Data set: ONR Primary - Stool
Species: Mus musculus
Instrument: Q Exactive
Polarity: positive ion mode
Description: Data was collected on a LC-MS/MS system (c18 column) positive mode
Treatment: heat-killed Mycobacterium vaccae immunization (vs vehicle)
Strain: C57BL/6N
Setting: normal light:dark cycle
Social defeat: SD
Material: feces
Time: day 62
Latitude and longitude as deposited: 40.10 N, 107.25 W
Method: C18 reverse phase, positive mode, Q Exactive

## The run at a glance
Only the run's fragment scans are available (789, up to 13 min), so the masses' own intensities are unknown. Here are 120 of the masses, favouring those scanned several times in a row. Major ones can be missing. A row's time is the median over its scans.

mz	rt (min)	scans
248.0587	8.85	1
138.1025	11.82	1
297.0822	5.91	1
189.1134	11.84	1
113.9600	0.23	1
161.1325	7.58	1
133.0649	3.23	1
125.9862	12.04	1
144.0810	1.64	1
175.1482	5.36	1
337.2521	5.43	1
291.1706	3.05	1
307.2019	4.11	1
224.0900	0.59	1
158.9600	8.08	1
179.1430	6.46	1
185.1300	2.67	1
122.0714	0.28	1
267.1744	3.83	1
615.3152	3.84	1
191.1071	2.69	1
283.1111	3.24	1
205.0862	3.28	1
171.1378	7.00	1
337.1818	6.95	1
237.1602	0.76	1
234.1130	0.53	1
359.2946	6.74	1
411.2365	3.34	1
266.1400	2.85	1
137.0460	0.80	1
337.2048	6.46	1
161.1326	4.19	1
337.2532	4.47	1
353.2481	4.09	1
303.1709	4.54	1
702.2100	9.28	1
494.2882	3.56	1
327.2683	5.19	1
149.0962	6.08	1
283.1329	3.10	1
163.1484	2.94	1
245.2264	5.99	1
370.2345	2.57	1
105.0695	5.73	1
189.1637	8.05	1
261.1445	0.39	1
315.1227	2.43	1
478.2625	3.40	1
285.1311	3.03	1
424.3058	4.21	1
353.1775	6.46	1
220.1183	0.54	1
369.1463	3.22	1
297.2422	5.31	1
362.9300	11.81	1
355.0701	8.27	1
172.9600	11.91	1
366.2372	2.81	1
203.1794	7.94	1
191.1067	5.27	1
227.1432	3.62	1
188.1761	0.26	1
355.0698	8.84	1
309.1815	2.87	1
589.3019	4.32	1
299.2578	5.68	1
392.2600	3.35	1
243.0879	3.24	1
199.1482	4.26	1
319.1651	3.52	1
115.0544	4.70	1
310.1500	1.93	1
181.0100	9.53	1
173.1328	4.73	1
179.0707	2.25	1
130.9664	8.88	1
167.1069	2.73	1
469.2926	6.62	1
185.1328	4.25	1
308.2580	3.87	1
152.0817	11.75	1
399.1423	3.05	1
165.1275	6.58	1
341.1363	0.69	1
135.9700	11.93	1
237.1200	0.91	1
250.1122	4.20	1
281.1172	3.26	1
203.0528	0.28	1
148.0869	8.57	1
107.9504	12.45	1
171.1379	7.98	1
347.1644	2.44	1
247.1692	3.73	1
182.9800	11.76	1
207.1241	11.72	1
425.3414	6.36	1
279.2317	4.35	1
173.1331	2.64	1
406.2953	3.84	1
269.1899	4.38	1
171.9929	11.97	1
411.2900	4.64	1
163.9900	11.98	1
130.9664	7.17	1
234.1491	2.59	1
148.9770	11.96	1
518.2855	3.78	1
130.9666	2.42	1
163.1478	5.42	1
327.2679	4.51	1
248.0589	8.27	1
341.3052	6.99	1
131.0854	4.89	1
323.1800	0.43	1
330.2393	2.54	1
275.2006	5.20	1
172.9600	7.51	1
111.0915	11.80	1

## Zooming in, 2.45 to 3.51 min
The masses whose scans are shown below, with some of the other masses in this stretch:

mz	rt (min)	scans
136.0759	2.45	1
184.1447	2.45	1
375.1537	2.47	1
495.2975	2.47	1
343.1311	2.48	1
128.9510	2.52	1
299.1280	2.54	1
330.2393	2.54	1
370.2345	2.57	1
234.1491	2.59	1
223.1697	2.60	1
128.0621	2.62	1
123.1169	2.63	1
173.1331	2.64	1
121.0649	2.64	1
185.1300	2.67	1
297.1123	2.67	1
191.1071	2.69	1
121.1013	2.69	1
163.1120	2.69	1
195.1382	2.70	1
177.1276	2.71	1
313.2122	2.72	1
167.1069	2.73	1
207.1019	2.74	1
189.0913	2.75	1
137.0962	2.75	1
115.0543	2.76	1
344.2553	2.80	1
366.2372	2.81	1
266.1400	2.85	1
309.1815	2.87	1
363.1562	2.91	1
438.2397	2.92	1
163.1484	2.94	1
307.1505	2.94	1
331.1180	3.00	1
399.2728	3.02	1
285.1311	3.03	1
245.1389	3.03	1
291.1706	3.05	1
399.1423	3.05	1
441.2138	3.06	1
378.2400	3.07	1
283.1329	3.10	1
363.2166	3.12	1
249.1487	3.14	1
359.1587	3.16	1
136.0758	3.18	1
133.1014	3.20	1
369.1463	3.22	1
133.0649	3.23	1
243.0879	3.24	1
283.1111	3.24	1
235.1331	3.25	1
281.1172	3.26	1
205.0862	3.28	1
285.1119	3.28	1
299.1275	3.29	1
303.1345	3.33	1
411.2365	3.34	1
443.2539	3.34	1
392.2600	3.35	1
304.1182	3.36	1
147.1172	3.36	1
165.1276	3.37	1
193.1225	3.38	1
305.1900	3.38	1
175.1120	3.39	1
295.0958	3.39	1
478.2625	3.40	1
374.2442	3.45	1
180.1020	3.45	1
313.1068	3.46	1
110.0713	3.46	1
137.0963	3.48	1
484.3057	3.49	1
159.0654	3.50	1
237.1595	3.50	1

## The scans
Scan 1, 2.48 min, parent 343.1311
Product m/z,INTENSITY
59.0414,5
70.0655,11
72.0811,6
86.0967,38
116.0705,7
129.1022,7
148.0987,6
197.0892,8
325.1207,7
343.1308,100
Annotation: Mass differences fit H2O to 325.1207. Small ions: 129.1022 C6H13N2O+, 116.0705 C5H10NO2+, 86.0967 C5H12N+, 72.0811 C4H10N+, 70.0655 C4H8N+. Possible markers: 86.0967 (leucine or isoleucine immonium), 70.0655 (proline immonium). No confident formula. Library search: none.

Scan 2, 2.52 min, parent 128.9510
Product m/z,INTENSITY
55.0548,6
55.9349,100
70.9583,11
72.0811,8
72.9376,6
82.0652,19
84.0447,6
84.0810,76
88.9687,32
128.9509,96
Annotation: Likely inorganic or metal-containing ion. Confidence 0.80.

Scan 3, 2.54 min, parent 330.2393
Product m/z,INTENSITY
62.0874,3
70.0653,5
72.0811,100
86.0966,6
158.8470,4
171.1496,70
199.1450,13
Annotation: Ion C16H32N3O4+, likely [M+H]+ of C16H31N3O4; structure open. Confidence 0.99.
Structure candidates for C16H31N3O4 [M+H]+, most likely first: Val-Val-Leu, CC(C)CC(NC(=O)C(NC(=O)C(N)C(C)C)C(C)C)C(=O)O, p=29%; Val-Val-Ile, CCC(C)C(NC(=O)C(NC(=O)C(N)C(C)C)C(C)C)C(=O)O, p=18%; not listed, p=53%
Annotated peaks: 199.1450 C10H19N2O2+ loss of C6H13NO2; 171.1496 C9H19N2O+ loss of C7H13NO3; 86.0966 C5H12N+; 72.0811 C4H10N+; 70.0653 C4H8N+

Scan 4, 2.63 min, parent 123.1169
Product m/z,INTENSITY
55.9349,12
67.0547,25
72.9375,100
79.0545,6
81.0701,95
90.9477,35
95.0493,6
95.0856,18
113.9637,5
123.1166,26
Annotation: Composition C9H15+; not identified further. This scan alone may not settle the call.

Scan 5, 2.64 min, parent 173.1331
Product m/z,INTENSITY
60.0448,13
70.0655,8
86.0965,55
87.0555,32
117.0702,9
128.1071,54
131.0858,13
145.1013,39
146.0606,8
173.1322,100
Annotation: Mass differences fit C2H4 to 145.1013, C3H6 to 131.0858, C4H8 to 117.0702. Small ions: 145.1013 C11H13+, 131.0858 C10H11+, 117.0702 C9H9+. No confident formula. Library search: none.

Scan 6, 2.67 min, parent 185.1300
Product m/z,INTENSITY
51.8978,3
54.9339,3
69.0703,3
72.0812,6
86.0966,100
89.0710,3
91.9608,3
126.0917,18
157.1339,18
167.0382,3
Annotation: Small ions: 157.1339 C8H17N2O+, 126.0917 C7H12NO+, 86.0966 C5H12N+, 72.0812 C4H10N+. Possible markers: 86.0966 (leucine or isoleucine immonium). No confident formula. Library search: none.

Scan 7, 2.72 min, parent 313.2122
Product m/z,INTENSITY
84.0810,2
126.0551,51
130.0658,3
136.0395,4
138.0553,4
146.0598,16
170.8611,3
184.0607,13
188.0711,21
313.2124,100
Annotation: Small ions: 138.0553 C7H8NO2+, 126.0551 C6H8NO2+. No confident formula. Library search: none.

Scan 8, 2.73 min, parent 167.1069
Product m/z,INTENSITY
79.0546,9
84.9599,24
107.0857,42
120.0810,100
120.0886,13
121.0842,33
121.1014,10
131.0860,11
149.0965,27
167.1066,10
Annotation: Mass differences fit H2O to 149.0965, 2 H2O to 131.0860, CH2O2 to 121.1014, C2H4O2 to 107.0857. Small ions: 149.0965 C10H13O+, 121.1014 C9H13+, 120.0810 C8H10N+, 107.0857 C8H11+, 79.0546 C6H7+. Possible markers: 120.0810 (phenylalanine immonium). No confident formula. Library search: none.

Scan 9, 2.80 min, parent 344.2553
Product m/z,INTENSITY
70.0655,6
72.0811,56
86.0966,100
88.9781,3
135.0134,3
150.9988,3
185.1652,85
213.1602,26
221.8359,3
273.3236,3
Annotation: Ion C17H34N3O4+, likely [M+H]+ of C17H33N3O4; structure open. Confidence 0.98. Likely class: Polypeptides.
Structure candidates for C17H33N3O4 [M+H]+, most likely first: Val-Ile-Ile, CCC(C)C(NC(=O)C(NC(=O)C(N)C(C)C)C(C)CC)C(=O)O, p=6%; Val-Ile-Leu, CCC(C)C(NC(=O)C(N)C(C)C)C(=O)NC(CC(C)C)C(=O)O, p=4%; Val-Leu-Ile, CCC(C)C(NC(=O)C(CC(C)C)NC(=O)C(N)C(C)C)C(=O)O, p=3%; not listed, p=87%
Annotated peaks: 213.1602 C11H21N2O2+ loss of C6H13NO2; 185.1652 C10H21N2O+ loss of C7H13NO3; 86.0966 C5H12N+; 72.0811 C4H10N+; 70.0655 C4H8N+

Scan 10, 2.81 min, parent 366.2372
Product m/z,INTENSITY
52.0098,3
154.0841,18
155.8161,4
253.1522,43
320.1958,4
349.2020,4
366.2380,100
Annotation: Comes out with scan 9, and the two masses fit one molecule, C17H33N3O4, as [M+H]+ there and [M+Na]+ here. The ion is then C17H33N3NaO4+.
Annotated peaks: 366.2380 C17H33N3NaO4+ precursor; 320.1958 C15H27N3NaO3+ loss of C2H6O; 253.1522 C11H22N2NaO3+ loss of C6H11NO; 154.0841 C6H13NNaO2+

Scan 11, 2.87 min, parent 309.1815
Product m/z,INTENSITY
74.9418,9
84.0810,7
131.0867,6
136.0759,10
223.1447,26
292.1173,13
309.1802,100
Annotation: Ion C16H25N2O4+, likely [M+H]+ of C16H24N2O4; structure open. Confidence 0.82. Likely class: Carboxylic acids and derivatives. This scan alone may not settle the call.
Structure candidates for C16H24N2O4 [M+H]+, most likely first: COC(=O)C(CC(C)C)NC(=O)C(N)Cc1ccc(O)cc1 (in silico), p=17%; not listed, p=83%
Annotated peaks: 309.1802 C16H25N2O4+ precursor; 223.1447 C12H19N2O2+ loss of C4H6O2; 136.0759 C8H10NO+ loss of C8H15NO3; 131.0867 C10H11+ loss of C6H14N2O4; 84.0810 C5H10N+

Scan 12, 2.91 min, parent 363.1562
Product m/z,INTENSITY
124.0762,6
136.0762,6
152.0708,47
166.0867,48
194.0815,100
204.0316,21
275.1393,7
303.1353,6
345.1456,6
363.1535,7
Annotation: Tentative composition C18H23N2O6+. Confidence 0.50.
Annotated peaks: 363.1535 C18H23N2O6+ precursor; 345.1456 C18H21N2O5+ loss of H2O; 303.1353 C16H19N2O4+ loss of C2H4O2; 275.1393 C15H19N2O3+ loss of C3H4O3; 194.0815 C10H12NO3+ loss of C8H11NO3; 166.0867 C9H12NO2+ loss of C9H11NO4; 152.0708 C8H10NO2+; 136.0762 C8H10NO+; 124.0762 C7H10NO+

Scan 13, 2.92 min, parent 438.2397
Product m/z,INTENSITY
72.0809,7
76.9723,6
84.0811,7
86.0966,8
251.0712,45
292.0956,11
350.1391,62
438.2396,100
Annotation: Ion C25H32N3O4+, likely [M+H]+ of C25H31N3O4; structure open. This scan alone may not settle the call. Confidence 0.83.
Annotated peaks: 438.2396 C25H32N3O4+ precursor; 350.1391 C21H20NO4+ loss of C4H12N2; 251.0712 C16H11O3+ loss of C9H21N3O; 86.0966 C5H12N+; 84.0811 C5H10N+; 72.0809 C4H10N+

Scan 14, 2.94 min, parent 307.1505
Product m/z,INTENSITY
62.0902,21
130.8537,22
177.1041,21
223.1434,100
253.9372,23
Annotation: Tentative composition C15H24NaO5+. This scan alone may not settle the call. Much of the strong signal is not assigned to this ion.

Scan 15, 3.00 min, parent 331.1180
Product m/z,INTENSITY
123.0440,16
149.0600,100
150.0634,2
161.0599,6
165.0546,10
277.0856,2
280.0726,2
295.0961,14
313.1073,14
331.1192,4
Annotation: Ion C18H19O6+, likely [M+H]+ of C18H18O6; structure open. Confidence 0.99. Likely class: Furanoid lignans.
Structure candidates for C18H18O6 [M+H]+, most likely first: 3,4-bis[(3,4-dihydroxyphenyl)methyl]oxolan-2-one, O=C1OCC(Cc2ccc(O)c(O)c2)C1Cc1ccc(O)c(O)c1, p=13%; O=C1OCC(Cc2cc(O)cc(O)c2)C1Cc1cc(O)cc(O)c1 (in silico), p=6%; not listed, p=81%
Annotated peaks: 331.1192 C18H19O6+ precursor; 313.1073 C18H17O5+ loss of H2O; 295.0961 C18H15O4+ loss of 2 H2O; 165.0546 C9H9O3+ loss of C9H10O3; 161.0599 C10H9O2+ loss of C8H10O4; 149.0600 C9H9O2+ loss of C9H10O4; 123.0440 C7H7O2+

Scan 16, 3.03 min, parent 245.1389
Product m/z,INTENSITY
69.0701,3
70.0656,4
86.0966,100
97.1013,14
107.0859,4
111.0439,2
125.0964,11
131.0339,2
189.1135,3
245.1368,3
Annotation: Small ions: 125.0964 C8H13O+, 97.1013 C7H13+, 86.0966 C5H12N+. Possible markers: 86.0966 (leucine or isoleucine immonium). No confident formula. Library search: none.

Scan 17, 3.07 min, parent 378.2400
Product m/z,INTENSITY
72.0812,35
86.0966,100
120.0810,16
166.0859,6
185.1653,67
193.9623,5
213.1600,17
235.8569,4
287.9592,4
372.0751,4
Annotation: Ion C20H32N3O4+, likely [M+H]+ of C20H31N3O4; structure open. Confidence 0.99. Likely class: Polypeptides.
Structure candidates for C20H31N3O4 [M+H]+, most likely first: Ile-Val-Phe, CCC(C)C(N)C(=O)NC(C(=O)NC(Cc1ccccc1)C(=O)O)C(C)C, p=44%; Leu-Val-Phe, CC(C)CC(N)C(=O)NC(C(=O)NC(Cc1ccccc1)C(=O)O)C(C)C, p=4%; Val-Ile-Phe, CCC(C)C(NC(=O)C(N)C(C)C)C(=O)NC(Cc1ccccc1)C(=O)O, p=3%; not listed, p=49%
Annotated peaks: 213.1600 C11H21N2O2+ loss of C9H11NO2; 185.1653 C10H21N2O+ loss of C10H11NO3; 166.0859 C9H12NO2+; 120.0810 C8H10N+; 86.0966 C5H12N+; 72.0812 C4H10N+

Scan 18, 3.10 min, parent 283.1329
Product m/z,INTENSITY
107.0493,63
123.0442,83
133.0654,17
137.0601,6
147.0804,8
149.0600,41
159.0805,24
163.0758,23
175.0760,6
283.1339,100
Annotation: Composition C18H19O3+; not identified further. Confidence 0.99.
Annotated peaks: 283.1339 C18H19O3+ precursor; 175.0760 C11H11O2+ loss of C7H8O; 163.0758 C10H11O2+ loss of C8H8O; 159.0805 C11H11O+ loss of C7H8O2; 149.0600 C9H9O2+ loss of C9H10O; 147.0804 C10H11O+ loss of C8H8O2; 137.0601 C8H9O2+ loss of C10H10O; 133.0654 C9H9O+ loss of C9H10O2; 123.0442 C7H7O2+ loss of C11H12O; 107.0493 C7H7O+ loss of C11H12O2

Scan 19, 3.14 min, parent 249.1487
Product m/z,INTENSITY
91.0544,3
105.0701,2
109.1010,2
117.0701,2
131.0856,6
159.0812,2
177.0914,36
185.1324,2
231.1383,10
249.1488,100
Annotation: Composition C15H21O3+; not identified further. Confidence 1.00.
Annotated peaks: 249.1488 C15H21O3+ precursor; 231.1383 C15H19O2+ loss of H2O; 185.1324 C14H17+ loss of CH2O2 + H2O; 177.0914 C11H13O2+ loss of C4H8O; 159.0812 C11H11O+ loss of C4H10O2; 131.0856 C10H11+ loss of C5H10O3; 117.0701 C9H9+ loss of C6H12O3; 109.1010 C8H13+ loss of C7H8O3; 105.0701 C8H9+ loss of C7H12O3; 91.0544 C7H7+ loss of C8H14O3

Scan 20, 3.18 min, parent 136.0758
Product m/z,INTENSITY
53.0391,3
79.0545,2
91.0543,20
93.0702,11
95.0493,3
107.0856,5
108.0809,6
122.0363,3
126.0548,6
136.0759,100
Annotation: Composition C8H10NO+; not identified further. Confidence 1.00.
Annotated peaks: 136.0759 C8H10NO+ precursor; 108.0809 C7H10N+ loss of CO; 95.0493 C6H7O+ loss of C2H3N; 93.0702 C7H9+ loss of HNCO; 91.0543 C7H7+ loss of CH3NO; 79.0545 C6H7+ loss of C2H3NO; 53.0391 C4H5+ loss of C4H5NO

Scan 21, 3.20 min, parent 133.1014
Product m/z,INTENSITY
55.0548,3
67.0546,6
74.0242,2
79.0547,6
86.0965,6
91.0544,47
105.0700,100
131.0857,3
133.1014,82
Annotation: Composition C10H13+; not identified further. Confidence 1.00.
Annotated peaks: 133.1014 C10H13+ precursor; 105.0700 C8H9+ loss of C2H4; 91.0544 C7H7+ loss of C3H6; 79.0547 C6H7+ loss of C4H6; 67.0546 C5H7+ loss of C5H6

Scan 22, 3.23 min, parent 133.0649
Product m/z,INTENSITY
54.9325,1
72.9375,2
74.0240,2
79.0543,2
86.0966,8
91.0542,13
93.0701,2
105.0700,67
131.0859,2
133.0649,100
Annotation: cinnamaldehyde, C9H8O, [M+H]+, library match (level 2). SMILES O=CC=Cc1ccccc1. (Cinnamaldehydes).
Annotated peaks: 133.0649 C9H9O+ precursor; 105.0700 C8H9+ loss of CO; 91.0542 C7H7+ benzyl/tropylium; 79.0543 C6H7+ (*c1ccccc1)

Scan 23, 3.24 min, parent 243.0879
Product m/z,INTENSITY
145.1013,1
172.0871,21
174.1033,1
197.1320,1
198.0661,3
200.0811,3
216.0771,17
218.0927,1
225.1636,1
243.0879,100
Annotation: Best structure, with high confidence: lumichrome, Cc1cc2nc3[nH]c(=O)[nH]c(=O)c3nc2cc1C (C12H10N4O2, [M+H]+). Confidence 0.95. Likely class: Pteridines and derivatives.
Structure candidates for C12H10N4O2 [M+H]+, most likely first: lumichrome, Cc1cc2nc3[nH]c(=O)[nH]c(=O)c3nc2cc1C, p=95%; not listed, p=5%
Annotated peaks: 243.0879 C12H11N4O2+ precursor; 216.0771 C11H10N3O2+ loss of HCN; 198.0661 C11H8N3O+ loss of CH3NO; 172.0871 C10H10N3+ loss of C2HNO2

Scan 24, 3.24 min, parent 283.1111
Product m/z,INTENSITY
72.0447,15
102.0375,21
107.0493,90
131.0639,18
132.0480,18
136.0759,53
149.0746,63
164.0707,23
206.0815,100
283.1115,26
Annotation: Ion C13H19N2O3S+, likely [M+H]+ of C13H18N2O3S; structure open. Confidence 1.00.
Structure candidates for C13H18N2O3S [M+H]+, most likely first: O=C(CCN=C(O)Cc1ccc(O)cc1)NCCS (in silico), p=12%; not listed, p=88%
Annotated peaks: 283.1115 C13H19N2O3S+ precursor; 206.0815 C11H12NO3+ loss of C2H7NS; 164.0707 C9H10NO2+ loss of C4H9NOS; 149.0746 C5H13N2OS+ loss of C8H6O2; 136.0759 C8H10NO+ loss of C5H9NO2S; 132.0480 C5H10NOS+ loss of C8H9NO2; 131.0639 C5H11N2S+ loss of C8H8O3; 107.0493 C7H7O+ loss of C6H12N2O2S; 102.0375 C4H8NS+ loss of C9H11NO3; 72.0447 C3H6NO+

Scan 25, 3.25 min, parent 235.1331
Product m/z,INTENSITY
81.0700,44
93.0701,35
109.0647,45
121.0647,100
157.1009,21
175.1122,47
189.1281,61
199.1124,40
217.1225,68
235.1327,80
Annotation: Composition C14H19O3+; not identified further. Confidence 1.00.
Annotated peaks: 235.1327 C14H19O3+ precursor; 217.1225 C14H17O2+ loss of H2O; 199.1124 C14H15O+ loss of 2 H2O; 189.1281 C13H17O+ loss of CH2O2; 175.1122 C12H15O+ loss of C2H4O2; 157.1009 C12H13+ loss of C2H6O3; 121.0647 C8H9O+ loss of C6H10O2; 109.0647 C7H9O+ loss of C7H10O2; 93.0701 C7H9+ loss of C7H10O3; 81.0700 C6H9+ loss of C8H10O3

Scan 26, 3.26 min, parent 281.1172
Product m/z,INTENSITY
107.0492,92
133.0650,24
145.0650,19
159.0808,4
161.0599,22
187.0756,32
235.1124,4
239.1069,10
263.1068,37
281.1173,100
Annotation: Composition C18H17O3+; not identified further. Confidence 1.00.
Annotated peaks: 281.1173 C18H17O3+ precursor; 263.1068 C18H15O2+ loss of H2O; 239.1069 C16H15O2+ loss of C2H2O; 235.1124 C17H15O+ loss of CH2O2; 187.0756 C12H11O2+ loss of C6H6O; 161.0599 C10H9O2+ loss of C8H8O; 159.0808 C11H11O+ loss of C7H6O2; 145.0650 C10H9O+ loss of C8H8O2; 133.0650 C9H9O+ loss of C9H8O2; 107.0492 C7H7O+ loss of C11H10O2

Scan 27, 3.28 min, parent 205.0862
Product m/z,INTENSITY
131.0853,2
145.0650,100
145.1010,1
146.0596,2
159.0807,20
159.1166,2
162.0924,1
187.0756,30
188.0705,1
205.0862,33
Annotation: Composition C12H13O3+; not identified further. Confidence 1.00.
Annotated peaks: 205.0862 C12H13O3+ precursor; 187.0756 C12H11O2+ loss of H2O; 159.0807 C11H11O+ loss of CH2O2; 145.0650 C10H9O+ loss of C2H4O2

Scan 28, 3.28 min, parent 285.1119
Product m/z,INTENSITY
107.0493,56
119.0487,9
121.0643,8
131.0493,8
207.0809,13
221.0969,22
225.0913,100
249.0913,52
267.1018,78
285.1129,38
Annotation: Ion C17H17O4+, likely [M+H]+ of C17H16O4; structure open. Confidence 0.94.
Annotated peaks: 285.1129 C17H17O4+ precursor; 267.1018 C17H15O3+ loss of H2O; 249.0913 C17H13O2+ loss of 2 H2O; 225.0913 C15H13O2+ loss of C2H4O2; 221.0969 C16H13O+ loss of CH2O2 + H2O; 207.0809 C15H11O+ loss of C2H6O3; 131.0493 C9H7O+ loss of C8H10O3; 121.0643 C8H9O+ loss of C9H8O3; 119.0487 C8H7O+ loss of C9H10O3; 107.0493 C7H7O+ loss of C10H10O3

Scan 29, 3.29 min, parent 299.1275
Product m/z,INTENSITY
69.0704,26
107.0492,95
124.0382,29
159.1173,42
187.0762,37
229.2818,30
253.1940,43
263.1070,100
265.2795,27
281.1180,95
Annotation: Ion C18H19O4+, likely [M+H]+ of C18H18O4; structure open. Confidence 0.70.
Structure candidates for C18H18O4 [M+H]+, most likely first: Enterolactone, O=C1OCC(Cc2cccc(O)c2)C1Cc1cccc(O)c1, p=25%; Oc1ccc(C2Oc3ccc(O)cc3C3CC(O)CC32)cc1, p=6%; not listed, p=69%
Annotated peaks: 281.1180 C18H17O3+ loss of H2O; 263.1070 C18H15O2+ loss of 2 H2O; 187.0762 C12H11O2+ loss of C6H8O2; 159.1173 C12H15+ loss of C6H4O4; 107.0492 C7H7O+ loss of C11H12O3; 69.0704 C5H9+

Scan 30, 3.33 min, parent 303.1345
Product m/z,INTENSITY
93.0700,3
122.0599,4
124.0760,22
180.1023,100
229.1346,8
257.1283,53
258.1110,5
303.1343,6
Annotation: Ion C16H19N2O4+, likely [M+H]+ of C16H18N2O4; structure open. Confidence 0.91.
Structure candidates for C16H18N2O4 [M+H]+, most likely first: C=CC1=C(C)C(=CC2=C(C)C(CCC(=O)O)C(=O)N2)NC1=O, p=17%; not listed, p=83%
Annotated peaks: 303.1343 C16H19N2O4+ precursor; 257.1283 C15H17N2O2+ loss of CH2O2; 229.1346 C14H17N2O+ loss of C2H2O3; 180.1023 C10H14NO2+ loss of C6H5NO2; 124.0760 C7H10NO+ loss of C9H9NO3; 122.0599 C7H8NO+ loss of C9H11NO3

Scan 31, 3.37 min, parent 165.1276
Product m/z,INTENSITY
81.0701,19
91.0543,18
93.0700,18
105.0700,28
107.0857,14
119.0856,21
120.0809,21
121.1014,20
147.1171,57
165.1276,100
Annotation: Level 4: C11H17O+.
Annotated peaks: 165.1276 C11H17O+ precursor; 147.1171 C11H15+ loss of H2O; 121.1014 C9H13+ loss of C2H4O; 119.0856 C9H11+ loss of C2H6O; 107.0857 C8H11+ loss of C3H6O; 105.0700 C8H9+ loss of C3H8O; 93.0700 C7H9+ loss of C4H8O; 91.0543 C7H7+ loss of C4H10O; 81.0701 C6H9+ loss of C5H8O

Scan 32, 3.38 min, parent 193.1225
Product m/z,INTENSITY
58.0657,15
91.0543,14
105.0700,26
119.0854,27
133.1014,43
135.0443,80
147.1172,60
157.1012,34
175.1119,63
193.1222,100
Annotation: Composition C12H17O2+; not identified further. Confidence 1.00.
Annotated peaks: 193.1222 C12H17O2+ precursor; 175.1119 C12H15O+ loss of H2O; 157.1012 C12H13+ loss of 2 H2O; 147.1172 C11H15+ loss of CH2O2; 135.0443 C8H7O2+ loss of C4H10; 133.1014 C10H13+ loss of C2H4O2; 119.0854 C9H11+ loss of C3H6O2; 105.0700 C8H9+ loss of C4H8O2; 91.0543 C7H7+ loss of C5H10O2

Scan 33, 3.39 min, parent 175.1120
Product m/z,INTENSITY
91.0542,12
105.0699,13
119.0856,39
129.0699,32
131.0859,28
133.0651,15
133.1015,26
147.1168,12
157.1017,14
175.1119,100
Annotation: Precursor ion composition C12H15O+; no structure assigned.
Annotated peaks: 175.1119 C12H15O+ precursor; 157.1017 C12H13+ loss of H2O; 147.1168 C11H15+ loss of CO; 133.1015 C10H13+ loss of C2H2O; 133.0651 C9H9O+ loss of C3H6; 131.0859 C10H11+ loss of C2H4O; 129.0699 C10H9+ loss of C2H6O; 119.0856 C9H11+ loss of C3H4O; 105.0699 C8H9+ loss of C4H6O; 91.0542 C7H7+ loss of C5H8O

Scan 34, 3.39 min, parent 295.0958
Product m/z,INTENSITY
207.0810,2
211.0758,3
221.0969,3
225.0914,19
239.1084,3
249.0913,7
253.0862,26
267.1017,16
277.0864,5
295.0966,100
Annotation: Composition C18H15O4+; not identified further. Confidence 1.00.
Annotated peaks: 295.0966 C18H15O4+ precursor; 277.0864 C18H13O3+ loss of H2O; 267.1017 C17H15O3+ loss of CO; 253.0862 C16H13O3+ loss of C2H2O; 249.0913 C17H13O2+ loss of CH2O2; 225.0914 C15H13O2+ loss of C3H2O2; 221.0969 C16H13O+ loss of C2H2O3; 211.0758 C14H11O2+ loss of C4H4O2; 207.0810 C15H11O+ loss of C3H4O3

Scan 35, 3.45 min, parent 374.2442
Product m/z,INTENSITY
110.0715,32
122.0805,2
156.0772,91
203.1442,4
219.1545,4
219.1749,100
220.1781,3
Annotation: Ion C21H32N3O3+, likely [M+H]+ of C21H31N3O3; structure open. Confidence 0.98. Likely class: Carboxylic acids and derivatives.
Structure candidates for C21H31N3O3 [M+H]+, most likely first: CC(C)(C)c1cc(CNC(Cc2cnc[nH]2)C(=O)O)cc(C(C)(C)C)c1O (in silico), p=20%; not listed, p=80%
Annotated peaks: 219.1749 C15H23O+ loss of C6H9N3O2; 156.0772 C6H10N3O2+; 110.0715 C5H8N3+

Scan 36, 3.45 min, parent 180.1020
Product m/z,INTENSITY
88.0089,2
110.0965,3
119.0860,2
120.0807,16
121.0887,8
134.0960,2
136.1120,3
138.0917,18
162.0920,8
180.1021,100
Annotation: Composition C10H14NO2+; not identified further. Confidence 0.99.
Annotated peaks: 180.1021 C10H14NO2+ precursor; 162.0920 C10H12NO+ loss of H2O; 138.0917 C8H12NO+ loss of C2H2O; 136.1120 C9H14N+ loss of CO2; 134.0960 C9H12N+ loss of CH2O2; 121.0887 C8H11N+•; 120.0807 C8H10N+ loss of C2H4O2; 119.0860 C9H11+ loss of CH3NO2; 110.0965 C7H12N+ loss of C3H2O2

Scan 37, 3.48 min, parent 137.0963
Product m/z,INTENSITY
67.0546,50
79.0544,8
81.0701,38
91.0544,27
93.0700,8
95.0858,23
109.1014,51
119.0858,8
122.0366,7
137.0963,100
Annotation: Composition C9H13O+; not identified further. Confidence 1.00.
Annotated peaks: 137.0963 C9H13O+ precursor; 119.0858 C9H11+ loss of H2O; 109.1014 C8H13+ loss of CO; 95.0858 C7H11+ loss of C2H2O; 93.0700 C7H9+ loss of C2H4O; 91.0544 C7H7+ loss of C2H6O; 81.0701 C6H9+ loss of C3H4O; 79.0544 C6H7+ loss of C3H6O; 67.0546 C5H7+ loss of C4H6O

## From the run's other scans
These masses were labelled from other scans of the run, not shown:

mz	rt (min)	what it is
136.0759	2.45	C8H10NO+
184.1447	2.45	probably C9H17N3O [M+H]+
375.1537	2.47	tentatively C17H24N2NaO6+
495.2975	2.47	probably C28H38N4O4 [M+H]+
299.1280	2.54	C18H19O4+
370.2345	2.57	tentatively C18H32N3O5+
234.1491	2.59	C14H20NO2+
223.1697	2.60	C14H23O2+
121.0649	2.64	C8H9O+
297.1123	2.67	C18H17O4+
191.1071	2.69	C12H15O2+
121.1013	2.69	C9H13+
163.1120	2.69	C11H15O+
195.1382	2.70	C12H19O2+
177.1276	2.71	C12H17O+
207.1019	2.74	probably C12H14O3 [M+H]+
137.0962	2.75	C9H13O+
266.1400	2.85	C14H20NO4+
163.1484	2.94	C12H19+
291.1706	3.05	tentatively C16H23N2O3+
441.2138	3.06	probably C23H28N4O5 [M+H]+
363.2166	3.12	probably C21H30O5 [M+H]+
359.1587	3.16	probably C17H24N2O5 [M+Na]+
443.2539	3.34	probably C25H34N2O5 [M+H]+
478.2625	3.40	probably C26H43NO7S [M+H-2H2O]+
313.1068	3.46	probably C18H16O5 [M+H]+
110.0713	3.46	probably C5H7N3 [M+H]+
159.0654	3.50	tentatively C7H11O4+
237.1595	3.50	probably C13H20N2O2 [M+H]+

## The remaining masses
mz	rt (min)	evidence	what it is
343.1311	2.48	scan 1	not assigned
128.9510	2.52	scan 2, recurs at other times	probably an inorganic or metal-containing ion (perhaps background, or a peak's tail)
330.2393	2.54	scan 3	probably C16H31N3O4 [M+H]+
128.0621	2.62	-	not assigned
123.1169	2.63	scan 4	probably C9H15+
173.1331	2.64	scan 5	not assigned
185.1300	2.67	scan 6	not assigned
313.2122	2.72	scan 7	not assigned
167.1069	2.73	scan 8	not assigned
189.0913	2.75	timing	probably [M+H-H2O]+ of the molecule that gives 207.1019 (C12H14O3)
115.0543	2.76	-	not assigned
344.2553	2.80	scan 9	probably C17H33N3O4 [M+H]+
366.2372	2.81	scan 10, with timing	probably [M+Na]+ of the molecule that gives 344.2553 (C17H33N3O4)
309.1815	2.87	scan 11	probably C16H24N2O4 [M+H]+
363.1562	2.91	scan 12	tentatively C18H23N2O6+
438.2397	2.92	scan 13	probably C25H31N3O4 [M+H]+
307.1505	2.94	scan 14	tentatively C15H24NaO5+ (the spectrum may be mixed)
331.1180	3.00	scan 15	probably C18H18O6 [M+H]+
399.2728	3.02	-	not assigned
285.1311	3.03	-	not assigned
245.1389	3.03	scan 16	not assigned
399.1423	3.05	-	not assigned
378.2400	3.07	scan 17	probably C20H31N3O4 [M+H]+
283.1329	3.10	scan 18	C18H19O3+
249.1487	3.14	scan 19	C15H21O3+
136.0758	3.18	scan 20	C8H10NO+
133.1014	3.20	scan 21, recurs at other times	C10H13+ (perhaps background, or a peak's tail)
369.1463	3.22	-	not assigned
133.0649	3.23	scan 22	putatively cinnamaldehyde, C9H8O [M+H]+
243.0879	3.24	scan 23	lumichrome, C12H10N4O2 [M+H]+
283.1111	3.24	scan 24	probably C13H18N2O3S [M+H]+
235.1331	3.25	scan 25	C14H19O3+
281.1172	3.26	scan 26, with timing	probably [M+H-H2O]+ of the molecule that gives 299.1275 (C18H18O4)
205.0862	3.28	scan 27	C12H13O3+
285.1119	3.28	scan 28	probably C17H16O4 [M+H]+
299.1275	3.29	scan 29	probably C18H18O4 [M+H]+
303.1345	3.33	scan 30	probably C16H18N2O4 [M+H]+
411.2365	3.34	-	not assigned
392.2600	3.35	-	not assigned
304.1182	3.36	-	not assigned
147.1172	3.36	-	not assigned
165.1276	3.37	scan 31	C11H17O+
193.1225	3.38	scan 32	C12H17O2+
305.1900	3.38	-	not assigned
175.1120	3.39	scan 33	C12H15O+
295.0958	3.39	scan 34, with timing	probably [M+H-H2O]+ of the molecule that gives 313.1068 (C18H16O5)
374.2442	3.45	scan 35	probably C21H31N3O3 [M+H]+
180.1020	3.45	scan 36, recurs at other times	C10H14NO2+ (perhaps background, or a peak's tail)
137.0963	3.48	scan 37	C9H13O+
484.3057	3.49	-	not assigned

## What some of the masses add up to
- At 2.74 min, 2 masses probably come from one molecule, C12H14O3: 207.1019 [M+H]+ and 189.0913 [M+H-H2O]+.
- At 2.80 min, 2 masses probably come from one molecule, C17H33N3O4: 344.2553 [M+H]+ and 366.2372 [M+Na]+.
- At 3.29 min, 2 masses probably come from one molecule, C18H18O4: 299.1275 [M+H]+ and 281.1172 [M+H-H2O]+.
- At 3.46 min, 2 masses probably come from one molecule, C18H16O5: 313.1068 [M+H]+ and 295.0958 [M+H-H2O]+.